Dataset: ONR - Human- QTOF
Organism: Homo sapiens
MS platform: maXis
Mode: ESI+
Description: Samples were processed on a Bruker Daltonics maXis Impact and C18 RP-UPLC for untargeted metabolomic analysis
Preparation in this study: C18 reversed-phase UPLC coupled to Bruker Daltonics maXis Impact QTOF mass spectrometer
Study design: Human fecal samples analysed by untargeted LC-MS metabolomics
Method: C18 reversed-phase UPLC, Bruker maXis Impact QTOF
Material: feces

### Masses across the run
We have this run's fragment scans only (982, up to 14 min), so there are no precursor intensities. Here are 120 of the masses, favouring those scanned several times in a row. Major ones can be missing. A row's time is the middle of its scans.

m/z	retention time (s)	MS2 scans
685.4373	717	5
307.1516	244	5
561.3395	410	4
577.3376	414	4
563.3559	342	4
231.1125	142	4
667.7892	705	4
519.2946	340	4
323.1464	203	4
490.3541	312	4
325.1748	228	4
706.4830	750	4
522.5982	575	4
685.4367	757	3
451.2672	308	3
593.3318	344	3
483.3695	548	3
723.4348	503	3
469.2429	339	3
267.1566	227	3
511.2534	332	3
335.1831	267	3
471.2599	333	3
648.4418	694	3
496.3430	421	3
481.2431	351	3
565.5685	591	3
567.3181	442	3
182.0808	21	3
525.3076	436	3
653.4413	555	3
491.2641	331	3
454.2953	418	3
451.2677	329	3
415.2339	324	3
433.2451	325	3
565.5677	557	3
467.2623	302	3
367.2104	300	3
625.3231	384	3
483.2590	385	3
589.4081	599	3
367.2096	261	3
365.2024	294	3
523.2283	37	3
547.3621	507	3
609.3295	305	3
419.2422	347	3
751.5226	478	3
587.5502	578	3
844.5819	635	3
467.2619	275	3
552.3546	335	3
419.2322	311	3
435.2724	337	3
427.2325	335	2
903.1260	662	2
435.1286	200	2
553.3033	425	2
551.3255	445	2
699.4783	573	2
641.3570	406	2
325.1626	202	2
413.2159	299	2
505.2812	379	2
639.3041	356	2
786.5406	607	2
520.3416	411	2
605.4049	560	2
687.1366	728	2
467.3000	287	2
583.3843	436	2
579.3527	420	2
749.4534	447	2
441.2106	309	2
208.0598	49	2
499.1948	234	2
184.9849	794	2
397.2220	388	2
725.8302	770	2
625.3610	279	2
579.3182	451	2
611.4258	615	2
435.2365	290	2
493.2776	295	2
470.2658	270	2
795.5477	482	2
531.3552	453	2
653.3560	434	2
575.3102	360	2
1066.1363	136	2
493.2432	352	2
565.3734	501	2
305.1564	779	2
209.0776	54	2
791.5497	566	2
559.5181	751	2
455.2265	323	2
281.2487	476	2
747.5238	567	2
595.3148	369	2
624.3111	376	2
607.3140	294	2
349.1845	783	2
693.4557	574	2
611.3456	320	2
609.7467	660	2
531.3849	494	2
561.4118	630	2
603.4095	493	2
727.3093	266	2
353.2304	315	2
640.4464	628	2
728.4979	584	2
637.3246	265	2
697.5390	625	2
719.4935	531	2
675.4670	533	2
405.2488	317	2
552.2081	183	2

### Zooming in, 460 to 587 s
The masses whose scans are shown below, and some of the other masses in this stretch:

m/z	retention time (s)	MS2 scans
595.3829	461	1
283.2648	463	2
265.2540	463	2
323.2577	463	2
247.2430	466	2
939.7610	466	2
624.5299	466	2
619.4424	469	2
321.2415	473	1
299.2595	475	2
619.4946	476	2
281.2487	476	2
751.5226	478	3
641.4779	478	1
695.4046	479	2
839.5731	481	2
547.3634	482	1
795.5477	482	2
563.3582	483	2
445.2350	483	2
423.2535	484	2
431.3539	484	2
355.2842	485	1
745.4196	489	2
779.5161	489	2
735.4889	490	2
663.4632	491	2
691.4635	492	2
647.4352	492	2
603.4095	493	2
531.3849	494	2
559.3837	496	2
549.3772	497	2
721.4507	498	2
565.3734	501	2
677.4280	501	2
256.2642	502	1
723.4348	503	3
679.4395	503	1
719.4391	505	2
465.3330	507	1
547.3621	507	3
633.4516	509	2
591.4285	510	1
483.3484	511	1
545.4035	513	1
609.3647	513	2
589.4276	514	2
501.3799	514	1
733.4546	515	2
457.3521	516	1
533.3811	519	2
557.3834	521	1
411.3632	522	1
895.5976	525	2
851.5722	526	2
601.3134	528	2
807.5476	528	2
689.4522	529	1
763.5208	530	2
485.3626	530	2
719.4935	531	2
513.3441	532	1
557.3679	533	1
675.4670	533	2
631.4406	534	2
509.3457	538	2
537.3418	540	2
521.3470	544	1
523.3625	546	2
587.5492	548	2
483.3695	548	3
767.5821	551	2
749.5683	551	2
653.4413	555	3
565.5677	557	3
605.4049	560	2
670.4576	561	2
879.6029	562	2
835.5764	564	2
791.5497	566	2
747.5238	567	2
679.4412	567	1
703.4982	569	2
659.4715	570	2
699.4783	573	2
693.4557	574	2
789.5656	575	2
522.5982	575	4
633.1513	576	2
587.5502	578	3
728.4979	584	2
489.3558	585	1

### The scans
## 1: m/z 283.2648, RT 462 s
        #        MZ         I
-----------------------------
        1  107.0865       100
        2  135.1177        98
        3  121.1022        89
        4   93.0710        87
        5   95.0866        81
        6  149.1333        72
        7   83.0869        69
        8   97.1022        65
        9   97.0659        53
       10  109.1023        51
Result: Ion C18H35O2+, likely [M+H]+ of C18H34O2; structure open. Class: Fatty Acyls.
Fragment ions: m/z 149.1333 C11H17+; m/z 135.1177 C10H15+; m/z 121.1022 C9H13+; m/z 109.1023 C8H13+; m/z 107.0865 C8H11+; m/z 97.1022 C7H13+; m/z 97.0659 C6H9O+; m/z 95.0866 C7H11+; m/z 93.0710 C7H9+; m/z 83.0869 C6H11+

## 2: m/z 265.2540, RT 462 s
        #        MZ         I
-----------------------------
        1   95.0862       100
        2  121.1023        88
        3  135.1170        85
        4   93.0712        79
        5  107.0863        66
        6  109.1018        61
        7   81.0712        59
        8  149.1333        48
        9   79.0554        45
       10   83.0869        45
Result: Comes out with scan 1, and together they fit one molecule, C18H34O2, as [M+H]+ there and [M+H-H2O]+ here. So this ion is probably C18H33O+.
Fragment ions: m/z 149.1333 C11H17+; m/z 135.1170 C10H15+; m/z 121.1023 C9H13+; m/z 109.1018 C8H13+; m/z 107.0863 C8H11+; m/z 95.0862 C7H11+; m/z 93.0712 C7H9+; m/z 83.0869 C6H11+; m/z 81.0712 C6H9+; m/z 79.0554 C6H7+

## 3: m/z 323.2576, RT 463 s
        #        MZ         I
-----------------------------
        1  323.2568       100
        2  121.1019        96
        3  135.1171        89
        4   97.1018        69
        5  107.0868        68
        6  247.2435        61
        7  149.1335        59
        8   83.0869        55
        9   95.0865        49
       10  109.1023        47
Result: Tentative composition C18H36NaO3+. A better scan would help confirm this.
Fragment ions: m/z 323.2568 C18H36NaO3+ precursor; m/z 247.2435 C18H31+; m/z 149.1335 C11H17+; m/z 135.1171 C10H15+; m/z 121.1019 C9H13+; m/z 109.1023 C8H13+; m/z 107.0868 C8H11+; m/z 97.1018 C7H13+; m/z 95.0865 C7H11+; m/z 83.0869 C6H11+
Structure candidates for C18H36O3 [M+Na]+, most likely first: 18-hydroxyoctadecanoic acid, O=C(O)CCCCCCCCCCCCCCCCCO 0.13; 10(S)-Hydroxyoctadecanoic acid, CCCCCCCCC(O)CCCCCCCCC(=O)O 0.06; something else 0.81

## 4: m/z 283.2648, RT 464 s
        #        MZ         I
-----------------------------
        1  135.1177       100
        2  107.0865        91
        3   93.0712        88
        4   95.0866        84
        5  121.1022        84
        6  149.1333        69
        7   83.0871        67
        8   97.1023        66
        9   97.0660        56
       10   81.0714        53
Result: Ion C18H35O2+, likely [M+H]+ of C18H34O2; structure open.
Fragment ions: m/z 149.1333 C11H17+; m/z 135.1177 C10H15+; m/z 121.1022 C9H13+; m/z 107.0865 C8H11+; m/z 97.1023 C7H13+; m/z 97.0660 C6H9O+; m/z 95.0866 C7H11+; m/z 93.0712 C7H9+; m/z 83.0871 C6H11+; m/z 81.0714 C6H9+

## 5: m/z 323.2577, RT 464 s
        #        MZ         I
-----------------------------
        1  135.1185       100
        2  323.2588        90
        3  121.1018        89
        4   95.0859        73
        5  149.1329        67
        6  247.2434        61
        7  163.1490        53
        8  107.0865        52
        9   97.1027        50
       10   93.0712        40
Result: Tentative composition C18H36NaO3+. A better scan would help confirm this.
Fragment ions: m/z 323.2588 C18H36NaO3+ precursor; m/z 247.2434 C18H31+; m/z 163.1490 C12H19+; m/z 149.1329 C11H17+; m/z 135.1185 C10H15+; m/z 121.1018 C9H13+; m/z 107.0865 C8H11+; m/z 97.1027 C7H13+; m/z 95.0859 C7H11+; m/z 93.0712 C7H9+
Structure candidates for C18H36O3 [M+Na]+, most likely first: 18-hydroxyoctadecanoic acid, O=C(O)CCCCCCCCCCCCCCCCCO 0.11; 10(S)-Hydroxyoctadecanoic acid, CCCCCCCCC(O)CCCCCCCCC(=O)O 0.05; something else 0.84

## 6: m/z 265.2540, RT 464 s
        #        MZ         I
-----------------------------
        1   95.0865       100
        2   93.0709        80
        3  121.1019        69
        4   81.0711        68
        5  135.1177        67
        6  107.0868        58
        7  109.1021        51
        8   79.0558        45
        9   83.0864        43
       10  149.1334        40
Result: Elutes with scan 1, and the two masses fit one molecule, C18H34O2, as [M+H]+ there and [M+H-H2O]+ here. That would make the ion C18H33O+.
Fragment ions: m/z 149.1334 C11H17+; m/z 135.1177 C10H15+; m/z 121.1019 C9H13+; m/z 109.1021 C8H13+; m/z 107.0868 C8H11+; m/z 95.0865 C7H11+; m/z 93.0709 C7H9+; m/z 83.0864 C6H11+; m/z 81.0711 C6H9+; m/z 79.0558 C6H7+

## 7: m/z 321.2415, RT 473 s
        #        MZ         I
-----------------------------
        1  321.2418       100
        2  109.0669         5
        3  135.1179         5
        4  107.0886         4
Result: The ion is C18H34NaO3+. Another ion of the same compound would help confirm this.
Fragment ions: m/z 321.2418 C18H34NaO3+ precursor; m/z 135.1179 C10H15+; m/z 109.0669 C7H9O+

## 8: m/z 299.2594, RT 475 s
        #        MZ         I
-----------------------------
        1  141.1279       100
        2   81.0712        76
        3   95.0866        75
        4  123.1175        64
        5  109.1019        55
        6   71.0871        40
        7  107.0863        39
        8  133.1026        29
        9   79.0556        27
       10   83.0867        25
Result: Tentatively 10-Oxooctadecanoic acid, CCCCCCCCC(=O)CCCCCCCCC(=O)O (C18H34O3, [M+H]+). Class: Fatty Acyls.
Fragment ions: m/z 141.1279 C9H17O+; m/z 133.1026 C10H13+; m/z 123.1175 C9H15+; m/z 109.1019 C8H13+; m/z 107.0863 C8H11+; m/z 95.0866 C7H11+; m/z 83.0867 C6H11+; m/z 81.0712 C6H9+; m/z 79.0556 C6H7+; m/z 71.0871 C5H11+
Structure candidates for C18H34O3 [M+H]+, most likely first: 10-Oxooctadecanoic acid, CCCCCCCCC(=O)CCCCCCCCC(=O)O 0.65; something else 0.35

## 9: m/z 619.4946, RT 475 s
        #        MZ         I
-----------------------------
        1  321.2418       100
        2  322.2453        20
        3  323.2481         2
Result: Appears at about the same time as scan 8, and the two masses fit one molecule, C18H34O3, as [M+H]+ there and [2M+Na]+ here. The ion is then C36H68NaO6+.

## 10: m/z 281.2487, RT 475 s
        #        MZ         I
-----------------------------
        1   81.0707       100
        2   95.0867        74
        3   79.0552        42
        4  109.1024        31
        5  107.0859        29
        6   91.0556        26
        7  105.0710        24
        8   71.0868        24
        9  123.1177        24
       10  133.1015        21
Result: Appears at about the same time as scan 8, and together they fit one molecule, C18H34O3, as [M+H]+ there and [M+H-H2O]+ here. Tentatively the lipid FA 18:1;O (C18H34O3, [M+H-H2O]+).
Fragment ions: m/z 133.1015 C10H13+; m/z 123.1177 C9H15+; m/z 109.1024 C8H13+; m/z 107.0859 C8H11+; m/z 105.0710 C8H9+; m/z 95.0867 C7H11+; m/z 91.0556 C7H7+; m/z 81.0707 C6H9+; m/z 79.0552 C6H7+; m/z 71.0868 C5H11+

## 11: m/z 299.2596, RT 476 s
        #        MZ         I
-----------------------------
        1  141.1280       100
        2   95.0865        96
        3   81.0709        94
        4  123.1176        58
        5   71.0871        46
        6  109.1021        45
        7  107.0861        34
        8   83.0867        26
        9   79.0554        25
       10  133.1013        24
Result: Tentatively 10-Oxooctadecanoic acid, CCCCCCCCC(=O)CCCCCCCCC(=O)O (C18H34O3, [M+H]+). Class: Fatty Acyls.
Fragment ions: m/z 141.1280 C9H17O+; m/z 133.1013 C10H13+; m/z 123.1176 C9H15+; m/z 109.1021 C8H13+; m/z 107.0861 C8H11+; m/z 95.0865 C7H11+; m/z 83.0867 C6H11+; m/z 81.0709 C6H9+; m/z 79.0554 C6H7+; m/z 71.0871 C5H11+
Structure candidates for C18H34O3 [M+H]+, most likely first: 10-Oxooctadecanoic acid, CCCCCCCCC(=O)CCCCCCCCC(=O)O 0.65; something else 0.35

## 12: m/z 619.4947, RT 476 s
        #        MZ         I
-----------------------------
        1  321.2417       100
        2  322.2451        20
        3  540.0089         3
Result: Comes out with scan 8, and together they fit one molecule, C18H34O3, as [M+H]+ there and [2M+Na]+ here. That would make the ion C36H68NaO6+.

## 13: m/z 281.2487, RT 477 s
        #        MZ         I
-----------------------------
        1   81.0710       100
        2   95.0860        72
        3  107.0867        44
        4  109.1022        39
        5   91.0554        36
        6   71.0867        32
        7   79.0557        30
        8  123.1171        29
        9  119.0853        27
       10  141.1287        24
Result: Comes out with scan 8, and the two masses fit one molecule, C18H34O3, as [M+H]+ there and [M+H-H2O]+ here. Tentatively the lipid FA 18:1;O (C18H34O3, [M+H-H2O]+).
Fragment ions: m/z 141.1287 C9H17O+; m/z 123.1171 C9H15+; m/z 119.0853 C9H11+; m/z 109.1022 C8H13+; m/z 107.0867 C8H11+; m/z 95.0860 C7H11+; m/z 91.0554 C7H7+; m/z 81.0710 C6H9+; m/z 79.0557 C6H7+; m/z 71.0867 C5H11+

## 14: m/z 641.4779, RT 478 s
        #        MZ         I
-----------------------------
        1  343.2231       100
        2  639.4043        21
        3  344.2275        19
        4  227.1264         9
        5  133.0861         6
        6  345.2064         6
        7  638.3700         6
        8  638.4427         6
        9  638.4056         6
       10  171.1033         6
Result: Tentative composition C40H65O6+. Some main peaks are unassigned, so the spectrum may be mixed.

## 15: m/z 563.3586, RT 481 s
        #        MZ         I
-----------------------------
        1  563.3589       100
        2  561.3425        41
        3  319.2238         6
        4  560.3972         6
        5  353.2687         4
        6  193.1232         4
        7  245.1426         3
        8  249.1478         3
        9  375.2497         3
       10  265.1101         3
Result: Tentative composition C30H52NaO8+. A better scan would help confirm this.

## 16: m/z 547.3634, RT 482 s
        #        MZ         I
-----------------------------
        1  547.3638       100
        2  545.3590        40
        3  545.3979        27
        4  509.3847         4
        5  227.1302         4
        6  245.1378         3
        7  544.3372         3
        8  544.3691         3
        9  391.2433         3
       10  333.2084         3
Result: Tentative composition C30H52NaO7+. A better scan would help confirm this.

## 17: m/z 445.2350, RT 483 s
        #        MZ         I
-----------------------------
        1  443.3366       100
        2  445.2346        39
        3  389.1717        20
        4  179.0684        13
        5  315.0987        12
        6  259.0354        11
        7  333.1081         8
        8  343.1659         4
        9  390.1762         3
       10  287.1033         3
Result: Tentative composition C20H39NaO7P+. A better scan would help confirm this.

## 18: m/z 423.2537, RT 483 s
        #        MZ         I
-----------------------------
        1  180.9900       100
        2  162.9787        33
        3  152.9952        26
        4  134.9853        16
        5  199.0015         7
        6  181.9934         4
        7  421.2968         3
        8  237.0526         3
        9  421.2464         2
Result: Tentatively dibutyl 2-dibutoxyphosphorylbutanedioate, CCCCOC(=O)CC(C(=O)OCCCC)P(=O)(OCCCC)OCCCC (C20H39O7P, [M+H]+). A better scan would help confirm this.
Fragment ions: m/z 180.9900 C4H6O6P+; m/z 162.9787 C4H4O5P+; m/z 152.9952 C3H6O5P+; m/z 134.9853 C3H4O4P+
Structure candidates for C20H39O7P [M+H]+, most likely first: dibutyl 2-dibutoxyphosphorylbutanedioate, CCCCOC(=O)CC(C(=O)OCCCC)P(=O)(OCCCC)OCCCC 0.58; something else 0.42

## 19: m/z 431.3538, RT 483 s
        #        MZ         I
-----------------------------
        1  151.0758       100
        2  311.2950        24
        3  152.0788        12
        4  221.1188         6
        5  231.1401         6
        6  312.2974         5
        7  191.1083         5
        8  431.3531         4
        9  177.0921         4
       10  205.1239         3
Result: Ion C28H47O3+, likely [M+H]+ of C28H46O3; structure open.
Fragment ions: m/z 431.3531 C28H47O3+ precursor; m/z 311.2950 C20H39O2+; m/z 231.1401 C15H19O2+; m/z 221.1188 C13H17O3+; m/z 191.1083 C12H15O2+; m/z 151.0758 C9H11O2+
Structure candidates for C28H46O3 [M+H]+, most likely first: Cc1c(O)cc2c(c1C)OC(C)(C(=O)CCC(C)CCCC(C)CCCC(C)C)CC2 (in silico) 0.08; Cc1c(O)cc2c(c1C)OC(C)(CCCC(C)CCCC(C)CCCC(C)C)CC2=O 0.04; something else 0.88

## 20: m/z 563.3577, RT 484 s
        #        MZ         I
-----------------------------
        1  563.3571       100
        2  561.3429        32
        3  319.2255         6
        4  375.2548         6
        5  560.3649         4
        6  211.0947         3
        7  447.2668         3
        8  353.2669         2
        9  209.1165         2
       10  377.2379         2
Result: Tentative composition C30H52NaO8+. A better scan would help confirm this.

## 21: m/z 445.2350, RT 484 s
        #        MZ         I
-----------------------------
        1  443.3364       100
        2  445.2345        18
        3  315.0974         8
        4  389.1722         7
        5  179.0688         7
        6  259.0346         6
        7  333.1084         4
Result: Elutes with scan 18, and together they fit one molecule, C20H39O7P, as [M+H]+ there and [M+Na]+ here. The ion is then C20H39NaO7P+.

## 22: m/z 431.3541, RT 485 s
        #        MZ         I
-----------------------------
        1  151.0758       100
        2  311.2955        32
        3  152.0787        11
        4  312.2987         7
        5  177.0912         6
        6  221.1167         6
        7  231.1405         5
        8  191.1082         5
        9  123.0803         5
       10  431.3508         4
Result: Ion C28H47O3+, likely [M+H]+ of C28H46O3; structure open. Class: Prenol lipids.
Fragment ions: m/z 431.3508 C28H47O3+ precursor; m/z 311.2955 C20H39O2+; m/z 231.1405 C15H19O2+; m/z 221.1167 C13H17O3+; m/z 191.1082 C12H15O2+; m/z 177.0912 C11H13O2+; m/z 151.0758 C9H11O2+; m/z 123.0803 C8H11O+
Structure candidates for C28H46O3 [M+H]+, most likely first: Cc1c(O)cc2c(c1C)OC(C)(C(=O)CCC(C)CCCC(C)CCCC(C)C)CC2 (in silico) 0.08; Cc1c(O)cc2c(c1C)OC(C)(CCCC(C)CCCC(C)CCCC(C)C)CC2=O 0.04; something else 0.88

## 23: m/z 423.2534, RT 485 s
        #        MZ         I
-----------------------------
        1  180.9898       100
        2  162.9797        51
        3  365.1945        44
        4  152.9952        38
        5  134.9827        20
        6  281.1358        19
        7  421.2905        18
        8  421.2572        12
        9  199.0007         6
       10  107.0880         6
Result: Tentatively dibutyl 2-dibutoxyphosphorylbutanedioate, CCCCOC(=O)CC(C(=O)OCCCC)P(=O)(OCCCC)OCCCC (C20H39O7P, [M+H]+).
Fragment ions: m/z 199.0007 C4H8O7P+; m/z 180.9898 C4H6O6P+; m/z 162.9797 C4H4O5P+; m/z 152.9952 C3H6O5P+; m/z 134.9827 C3H4O4P+
Structure candidates for C20H39O7P [M+H]+, most likely first: dibutyl 2-dibutoxyphosphorylbutanedioate, CCCCOC(=O)CC(C(=O)OCCCC)P(=O)(OCCCC)OCCCC 0.59; something else 0.41

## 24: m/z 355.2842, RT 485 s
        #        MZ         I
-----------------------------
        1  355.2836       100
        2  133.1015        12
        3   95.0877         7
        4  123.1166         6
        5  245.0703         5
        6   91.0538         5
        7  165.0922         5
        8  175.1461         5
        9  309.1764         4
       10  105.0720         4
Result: Tentative composition C21H39O4+.
Fragment ions: m/z 355.2836 C21H39O4+ precursor; m/z 165.0922 C10H13O2+; m/z 133.1015 C10H13+; m/z 123.1166 C9H15+; m/z 105.0720 C8H9+; m/z 91.0538 C7H7+
Structure candidates for C21H38O4 [M+H]+, most likely first: CCCCCC(O)C=CC1C(O)CC(O)C1CC=CCCCC(C)O 0.11; Rioprostil, CCCCC(C)(O)CC=CC1C(O)CC(=O)C1CCCCCCCO 0.04; something else 0.85

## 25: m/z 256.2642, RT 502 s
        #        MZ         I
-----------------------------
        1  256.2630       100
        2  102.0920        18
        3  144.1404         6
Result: Ion C16H34NO+, likely [M+H]+ of C16H33NO; structure open.
Fragment ions: m/z 256.2630 C16H34NO+ precursor; m/z 144.1404 C8H18NO+; m/z 102.0920 C5H12NO+
Structure candidates for C16H33NO [M+H]+, most likely first: N-methylpentadecanamide, CCCCCCCCCCCCCCC(=O)NC 0.07; N,N-dimethyltetradecanamide, CCCCCCCCCCCCCC(=O)N(C)C 0.04; N-undecylpentanamide, CCCCCCCCCCCNC(=O)CCCC 0.03; something else 0.86

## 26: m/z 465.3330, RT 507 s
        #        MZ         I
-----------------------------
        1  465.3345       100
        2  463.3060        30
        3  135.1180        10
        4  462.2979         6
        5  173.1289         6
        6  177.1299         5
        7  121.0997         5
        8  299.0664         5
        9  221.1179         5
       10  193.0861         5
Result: The ion is C29H46NaO3+. Another ion of the same compound would help confirm this.

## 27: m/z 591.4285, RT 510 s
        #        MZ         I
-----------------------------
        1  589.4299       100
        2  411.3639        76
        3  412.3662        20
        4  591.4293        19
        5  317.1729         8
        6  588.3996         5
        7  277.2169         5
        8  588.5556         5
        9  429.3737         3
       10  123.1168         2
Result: Tentative composition C35H59O7+.

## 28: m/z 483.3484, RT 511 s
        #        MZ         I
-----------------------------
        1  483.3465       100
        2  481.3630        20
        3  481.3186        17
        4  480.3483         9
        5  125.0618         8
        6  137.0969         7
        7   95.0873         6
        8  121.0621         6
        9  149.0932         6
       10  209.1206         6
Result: Tentative composition C31H47O4+. A better scan would help confirm this.

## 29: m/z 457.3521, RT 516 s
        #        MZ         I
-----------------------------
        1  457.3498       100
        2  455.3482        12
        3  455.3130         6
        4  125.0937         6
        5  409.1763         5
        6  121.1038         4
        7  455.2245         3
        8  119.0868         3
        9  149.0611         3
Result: Tentative composition C26H49O6+. Another ion of the same compound would help confirm this.

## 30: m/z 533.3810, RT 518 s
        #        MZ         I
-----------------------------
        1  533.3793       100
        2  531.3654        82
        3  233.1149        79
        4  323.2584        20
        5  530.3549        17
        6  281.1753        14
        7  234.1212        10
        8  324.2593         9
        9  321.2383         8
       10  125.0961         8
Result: Tentative composition C30H54NaO6+.

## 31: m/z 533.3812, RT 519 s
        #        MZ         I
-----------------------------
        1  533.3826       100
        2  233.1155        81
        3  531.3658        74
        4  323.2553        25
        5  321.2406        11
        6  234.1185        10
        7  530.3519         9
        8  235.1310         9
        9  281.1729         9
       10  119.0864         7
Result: Tentative composition C30H54NaO6+.
Fragment ions: m/z 533.3826 C30H54NaO6+ precursor; m/z 119.0864 C9H11+

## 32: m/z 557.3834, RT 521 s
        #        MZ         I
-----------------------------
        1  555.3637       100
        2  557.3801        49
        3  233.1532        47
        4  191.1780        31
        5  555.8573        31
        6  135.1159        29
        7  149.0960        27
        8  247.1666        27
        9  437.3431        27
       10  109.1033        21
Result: Tentative composition C34H53O6+.
Fragment ions: m/z 557.3801 C34H53O6+ precursor; m/z 437.3431 C30H45O2+; m/z 233.1532 C15H21O2+; m/z 191.1780 C14H23+; m/z 149.0960 C10H13O+; m/z 135.1159 C10H15+; m/z 109.1033 C8H13+
Structure candidates for C34H52O6 [M+H]+, most likely first: CC(=O)OC1CCC2(C)C(CCC3(C)C2CC(OC(C)=O)C24OC(=O)C5(CCC(C)(C)CC52)CCC34C)C1(C)C 0.10; Hederagenin diacetate, CC(=O)OCC1(C)C(OC(C)=O)CCC2(C)C1CCC1(C)C2CC=C2C3CC(C)(C)CCC3(C(=O)O)CCC21C 0.05; something else 0.85

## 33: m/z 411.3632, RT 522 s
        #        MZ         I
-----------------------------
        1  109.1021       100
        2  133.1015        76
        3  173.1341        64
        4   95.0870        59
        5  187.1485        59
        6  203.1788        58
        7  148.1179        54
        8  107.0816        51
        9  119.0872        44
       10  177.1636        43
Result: The ion is C29H47O+.
Fragment ions: m/z 203.1788 C15H23+; m/z 187.1485 C14H19+; m/z 177.1636 C13H21+; m/z 173.1341 C13H17+; m/z 133.1015 C10H13+; m/z 119.0872 C9H11+; m/z 109.1021 C8H13+; m/z 95.0870 C7H11+

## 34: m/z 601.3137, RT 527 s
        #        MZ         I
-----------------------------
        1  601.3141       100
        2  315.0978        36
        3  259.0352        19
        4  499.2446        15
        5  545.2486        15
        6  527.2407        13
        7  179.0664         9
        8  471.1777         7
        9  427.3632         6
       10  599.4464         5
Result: Ion C28H51NaO10P+, likely [M+Na]+ of C28H51O10P; structure open. A better scan would help confirm this.
Fragment ions: m/z 601.3141 C28H51NaO10P+ precursor; m/z 545.2486 C24H43NaO10P+ loss of C4H8; m/z 527.2407 C24H41NaO9P+ loss of C4H10O; m/z 471.1777 C20H33NaO9P+; m/z 179.0664 C8H12NaO3+

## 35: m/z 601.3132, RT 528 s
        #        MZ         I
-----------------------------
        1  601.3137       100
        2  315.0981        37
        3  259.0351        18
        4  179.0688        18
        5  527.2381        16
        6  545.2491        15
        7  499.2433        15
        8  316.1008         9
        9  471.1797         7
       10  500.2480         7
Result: Ion C28H51NaO10P+, likely [M+Na]+ of C28H51O10P; structure open. A better scan would help confirm this.
Fragment ions: m/z 601.3137 C28H51NaO10P+ precursor; m/z 545.2491 C24H43NaO10P+ loss of C4H8; m/z 527.2381 C24H41NaO9P+ loss of C4H10O; m/z 471.1797 C20H33NaO9P+

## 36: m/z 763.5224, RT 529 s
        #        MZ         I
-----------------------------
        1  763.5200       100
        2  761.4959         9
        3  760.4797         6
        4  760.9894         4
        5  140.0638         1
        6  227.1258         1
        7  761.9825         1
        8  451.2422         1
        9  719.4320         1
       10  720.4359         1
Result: The ion is C38H76NaO13+. Another ion of the same compound would help confirm this.

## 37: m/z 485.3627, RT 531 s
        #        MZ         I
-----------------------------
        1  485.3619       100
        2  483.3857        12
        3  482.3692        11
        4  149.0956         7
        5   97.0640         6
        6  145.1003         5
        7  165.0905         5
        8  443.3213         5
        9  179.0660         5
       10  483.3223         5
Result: Tentative composition C31H49O4+.

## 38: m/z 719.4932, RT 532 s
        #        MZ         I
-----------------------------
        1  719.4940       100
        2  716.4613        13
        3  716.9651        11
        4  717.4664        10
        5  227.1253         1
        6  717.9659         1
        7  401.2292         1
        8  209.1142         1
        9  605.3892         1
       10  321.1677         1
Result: Tentative composition C36H72NaO12+.

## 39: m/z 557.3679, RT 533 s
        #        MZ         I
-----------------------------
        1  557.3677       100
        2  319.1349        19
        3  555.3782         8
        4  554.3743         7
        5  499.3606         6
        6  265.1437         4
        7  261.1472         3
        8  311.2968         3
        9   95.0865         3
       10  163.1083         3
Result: Tentatively CCCCCCCCCCCCCCCC(=O)OCCOCCOCCOCCOCCOCC(=O)O or a related isomer (C28H54O9, [M+Na]+). A better scan would help confirm this.
Fragment ions: m/z 557.3677 C28H54NaO9+ precursor; m/z 319.1349 C12H24NaO8+; m/z 311.2968 C20H39O2+; m/z 163.1083 C9H16NaO+; m/z 95.0865 C7H11+

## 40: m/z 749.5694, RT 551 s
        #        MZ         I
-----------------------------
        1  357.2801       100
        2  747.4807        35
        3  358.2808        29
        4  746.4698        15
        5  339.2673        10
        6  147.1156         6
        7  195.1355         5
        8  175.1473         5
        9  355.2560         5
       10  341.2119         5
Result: Tentative composition C48H77O6+.
Fragment ions: m/z 357.2801 C24H37O2+; m/z 341.2119 C22H29O3+; m/z 339.2673 C24H35O+; m/z 175.1473 C13H19+; m/z 147.1156 C11H15+

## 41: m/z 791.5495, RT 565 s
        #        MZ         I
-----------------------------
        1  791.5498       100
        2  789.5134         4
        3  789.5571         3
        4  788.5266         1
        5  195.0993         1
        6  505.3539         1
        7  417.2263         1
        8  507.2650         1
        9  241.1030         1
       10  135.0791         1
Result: The ion is C40H80NaO13+. Another ion of the same compound would help confirm this.

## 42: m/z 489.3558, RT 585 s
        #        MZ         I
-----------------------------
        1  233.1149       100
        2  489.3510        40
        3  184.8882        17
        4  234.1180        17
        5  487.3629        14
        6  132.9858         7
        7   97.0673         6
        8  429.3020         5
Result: Ion C28H50NaO5+, likely [M+Na]+ of C28H50O5; structure open. A better scan would help confirm this.
Fragment ions: m/z 489.3510 C28H50NaO5+ precursor; m/z 429.3020 C25H42NaO4+ loss of C3H8O; m/z 233.1149 C12H18NaO3+

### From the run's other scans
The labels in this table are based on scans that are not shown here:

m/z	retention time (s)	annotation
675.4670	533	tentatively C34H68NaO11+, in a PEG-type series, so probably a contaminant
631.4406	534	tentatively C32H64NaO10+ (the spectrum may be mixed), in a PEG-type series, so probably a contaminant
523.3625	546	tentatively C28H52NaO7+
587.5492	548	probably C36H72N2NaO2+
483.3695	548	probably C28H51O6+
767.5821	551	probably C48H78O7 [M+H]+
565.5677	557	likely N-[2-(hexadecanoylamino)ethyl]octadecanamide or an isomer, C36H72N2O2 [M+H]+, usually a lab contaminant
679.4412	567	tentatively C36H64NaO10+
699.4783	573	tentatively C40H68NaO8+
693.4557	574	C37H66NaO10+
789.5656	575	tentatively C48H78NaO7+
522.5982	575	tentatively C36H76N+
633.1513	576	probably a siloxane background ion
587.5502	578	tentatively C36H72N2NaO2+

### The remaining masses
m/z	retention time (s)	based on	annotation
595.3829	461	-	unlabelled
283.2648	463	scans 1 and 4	probably C18H34O2 [M+H]+
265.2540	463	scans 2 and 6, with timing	probably [M+H-H2O]+ of the molecule that gives 283.2648 (C18H34O2)
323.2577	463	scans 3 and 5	tentatively C18H36NaO3+
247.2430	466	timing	probably [M+H-2H2O]+ of the molecule that gives 283.2648 (C18H34O2)
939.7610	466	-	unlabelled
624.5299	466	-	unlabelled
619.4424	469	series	likely an ethoxylated polymer, one of a series 44.026 Da apart in neutral mass
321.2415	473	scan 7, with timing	probably [M+Na]+ of the molecule that gives 299.2595 (tentatively 10-Oxooctadecanoic acid)
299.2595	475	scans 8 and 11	tentatively 10-Oxooctadecanoic acid, C18H34O3 [M+H]+
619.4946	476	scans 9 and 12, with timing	probably [2M+Na]+ of the molecule that gives 299.2595 (tentatively 10-Oxooctadecanoic acid)
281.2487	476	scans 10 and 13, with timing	probably [M+H-H2O]+ of the molecule that gives 299.2595 (tentatively 10-Oxooctadecanoic acid)
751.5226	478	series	likely an ethoxylated polymer, one of a series 44.026 Da apart in neutral mass
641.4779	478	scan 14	tentatively C40H65O6+ (the spectrum may be mixed)
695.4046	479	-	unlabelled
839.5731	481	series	likely an ethoxylated polymer, one of a series 44.026 Da apart in neutral mass
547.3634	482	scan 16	tentatively C30H52NaO7+
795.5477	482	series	likely an ethoxylated polymer, one of a series 44.026 Da apart in neutral mass
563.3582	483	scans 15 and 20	tentatively C30H52NaO8+
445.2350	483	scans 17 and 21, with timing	probably [M+Na]+ of the molecule that gives 423.2535 (tentatively dibutyl 2-dibutoxyphosphorylbutanedioate), usually a lab contaminant
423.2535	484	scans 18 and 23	tentatively dibutyl 2-dibutoxyphosphorylbutanedioate, C20H39O7P [M+H]+, usually a lab contaminant
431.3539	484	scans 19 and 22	probably C28H46O3 [M+H]+
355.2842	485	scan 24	tentatively C21H39O4+
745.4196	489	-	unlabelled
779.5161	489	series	likely an ethoxylated polymer, one of a series 44.026 Da apart in neutral mass
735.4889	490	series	likely an ethoxylated polymer, one of a series 44.026 Da apart in neutral mass
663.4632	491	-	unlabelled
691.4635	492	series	likely an ethoxylated polymer, one of a series 44.026 Da apart in neutral mass
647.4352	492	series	likely an ethoxylated polymer, one of a series 44.026 Da apart in neutral mass
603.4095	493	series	likely an ethoxylated polymer, one of a series 44.026 Da apart in neutral mass
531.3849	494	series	likely an ethoxylated polymer, one of a series 44.026 Da apart in neutral mass
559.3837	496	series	likely an ethoxylated polymer, one of a series 44.026 Da apart in neutral mass
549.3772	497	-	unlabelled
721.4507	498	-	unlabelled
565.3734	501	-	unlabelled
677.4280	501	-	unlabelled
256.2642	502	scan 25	probably C16H33NO [M+H]+
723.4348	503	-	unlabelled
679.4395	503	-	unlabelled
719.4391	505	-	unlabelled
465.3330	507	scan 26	probably C29H46NaO3+
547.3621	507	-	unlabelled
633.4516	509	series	likely an ethoxylated polymer, one of a series 44.026 Da apart in neutral mass
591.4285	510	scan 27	tentatively C35H59O7+
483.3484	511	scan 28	tentatively C31H47O4+
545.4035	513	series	likely an ethoxylated polymer, one of a series 44.026 Da apart in neutral mass
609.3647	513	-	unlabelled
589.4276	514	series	likely an ethoxylated polymer, one of a series 44.026 Da apart in neutral mass
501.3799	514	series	likely an ethoxylated polymer, one of a series 44.026 Da apart in neutral mass
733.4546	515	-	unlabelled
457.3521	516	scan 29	tentatively C26H49O6+, in a PEG-type series, so probably a contaminant
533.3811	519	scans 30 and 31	tentatively C30H54NaO6+
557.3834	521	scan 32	tentatively C34H53O6+
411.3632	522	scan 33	C29H47O+
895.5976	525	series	likely an ethoxylated polymer, one of a series 44.026 Da apart in neutral mass
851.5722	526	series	likely an ethoxylated polymer, one of a series 44.026 Da apart in neutral mass
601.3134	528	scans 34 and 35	probably C28H51O10P [M+Na]+
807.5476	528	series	likely an ethoxylated polymer, one of a series 44.026 Da apart in neutral mass
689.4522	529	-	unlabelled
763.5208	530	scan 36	probably C38H76NaO13+, in a PEG-type series, so probably a contaminant
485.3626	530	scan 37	tentatively C31H49O4+
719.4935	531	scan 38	tentatively C36H72NaO12+, in a PEG-type series, so probably a contaminant
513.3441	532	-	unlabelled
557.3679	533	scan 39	tentatively CCCCCCCCCCCCCCCC(=O)OCCOCCOCCOCCOCCOCC(=O)O or an isomer, C28H54O9 [M+Na]+, usually a lab contaminant
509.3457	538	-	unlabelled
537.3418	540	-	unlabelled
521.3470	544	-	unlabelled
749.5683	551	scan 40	tentatively C48H77O6+
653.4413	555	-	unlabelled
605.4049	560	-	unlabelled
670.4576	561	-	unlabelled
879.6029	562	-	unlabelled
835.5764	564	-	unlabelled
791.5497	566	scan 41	probably C40H80NaO13+
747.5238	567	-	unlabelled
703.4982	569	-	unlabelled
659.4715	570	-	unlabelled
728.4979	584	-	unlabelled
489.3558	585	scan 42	probably C28H50O5 [M+Na]+

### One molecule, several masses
- At 463 s, 3 masses probably come from one molecule, C18H34O2: 283.2648 [M+H]+, 265.2540 [M+H-H2O]+ and 247.2430 [M+H-2H2O]+.
- At 475 s, 4 masses probably come from one molecule, tentatively 10-Oxooctadecanoic acid (C18H34O3): 299.2595 [M+H]+, 321.2415 [M+Na]+, 281.2487 [M+H-H2O]+ and 619.4946 [2M+Na]+.
- At 484 s, 2 masses probably come from one molecule, tentatively dibutyl 2-dibutoxyphosphorylbutanedioate (C20H39O7P), usually a lab contaminant: 423.2535 [M+H]+ and 445.2350 [M+Na]+.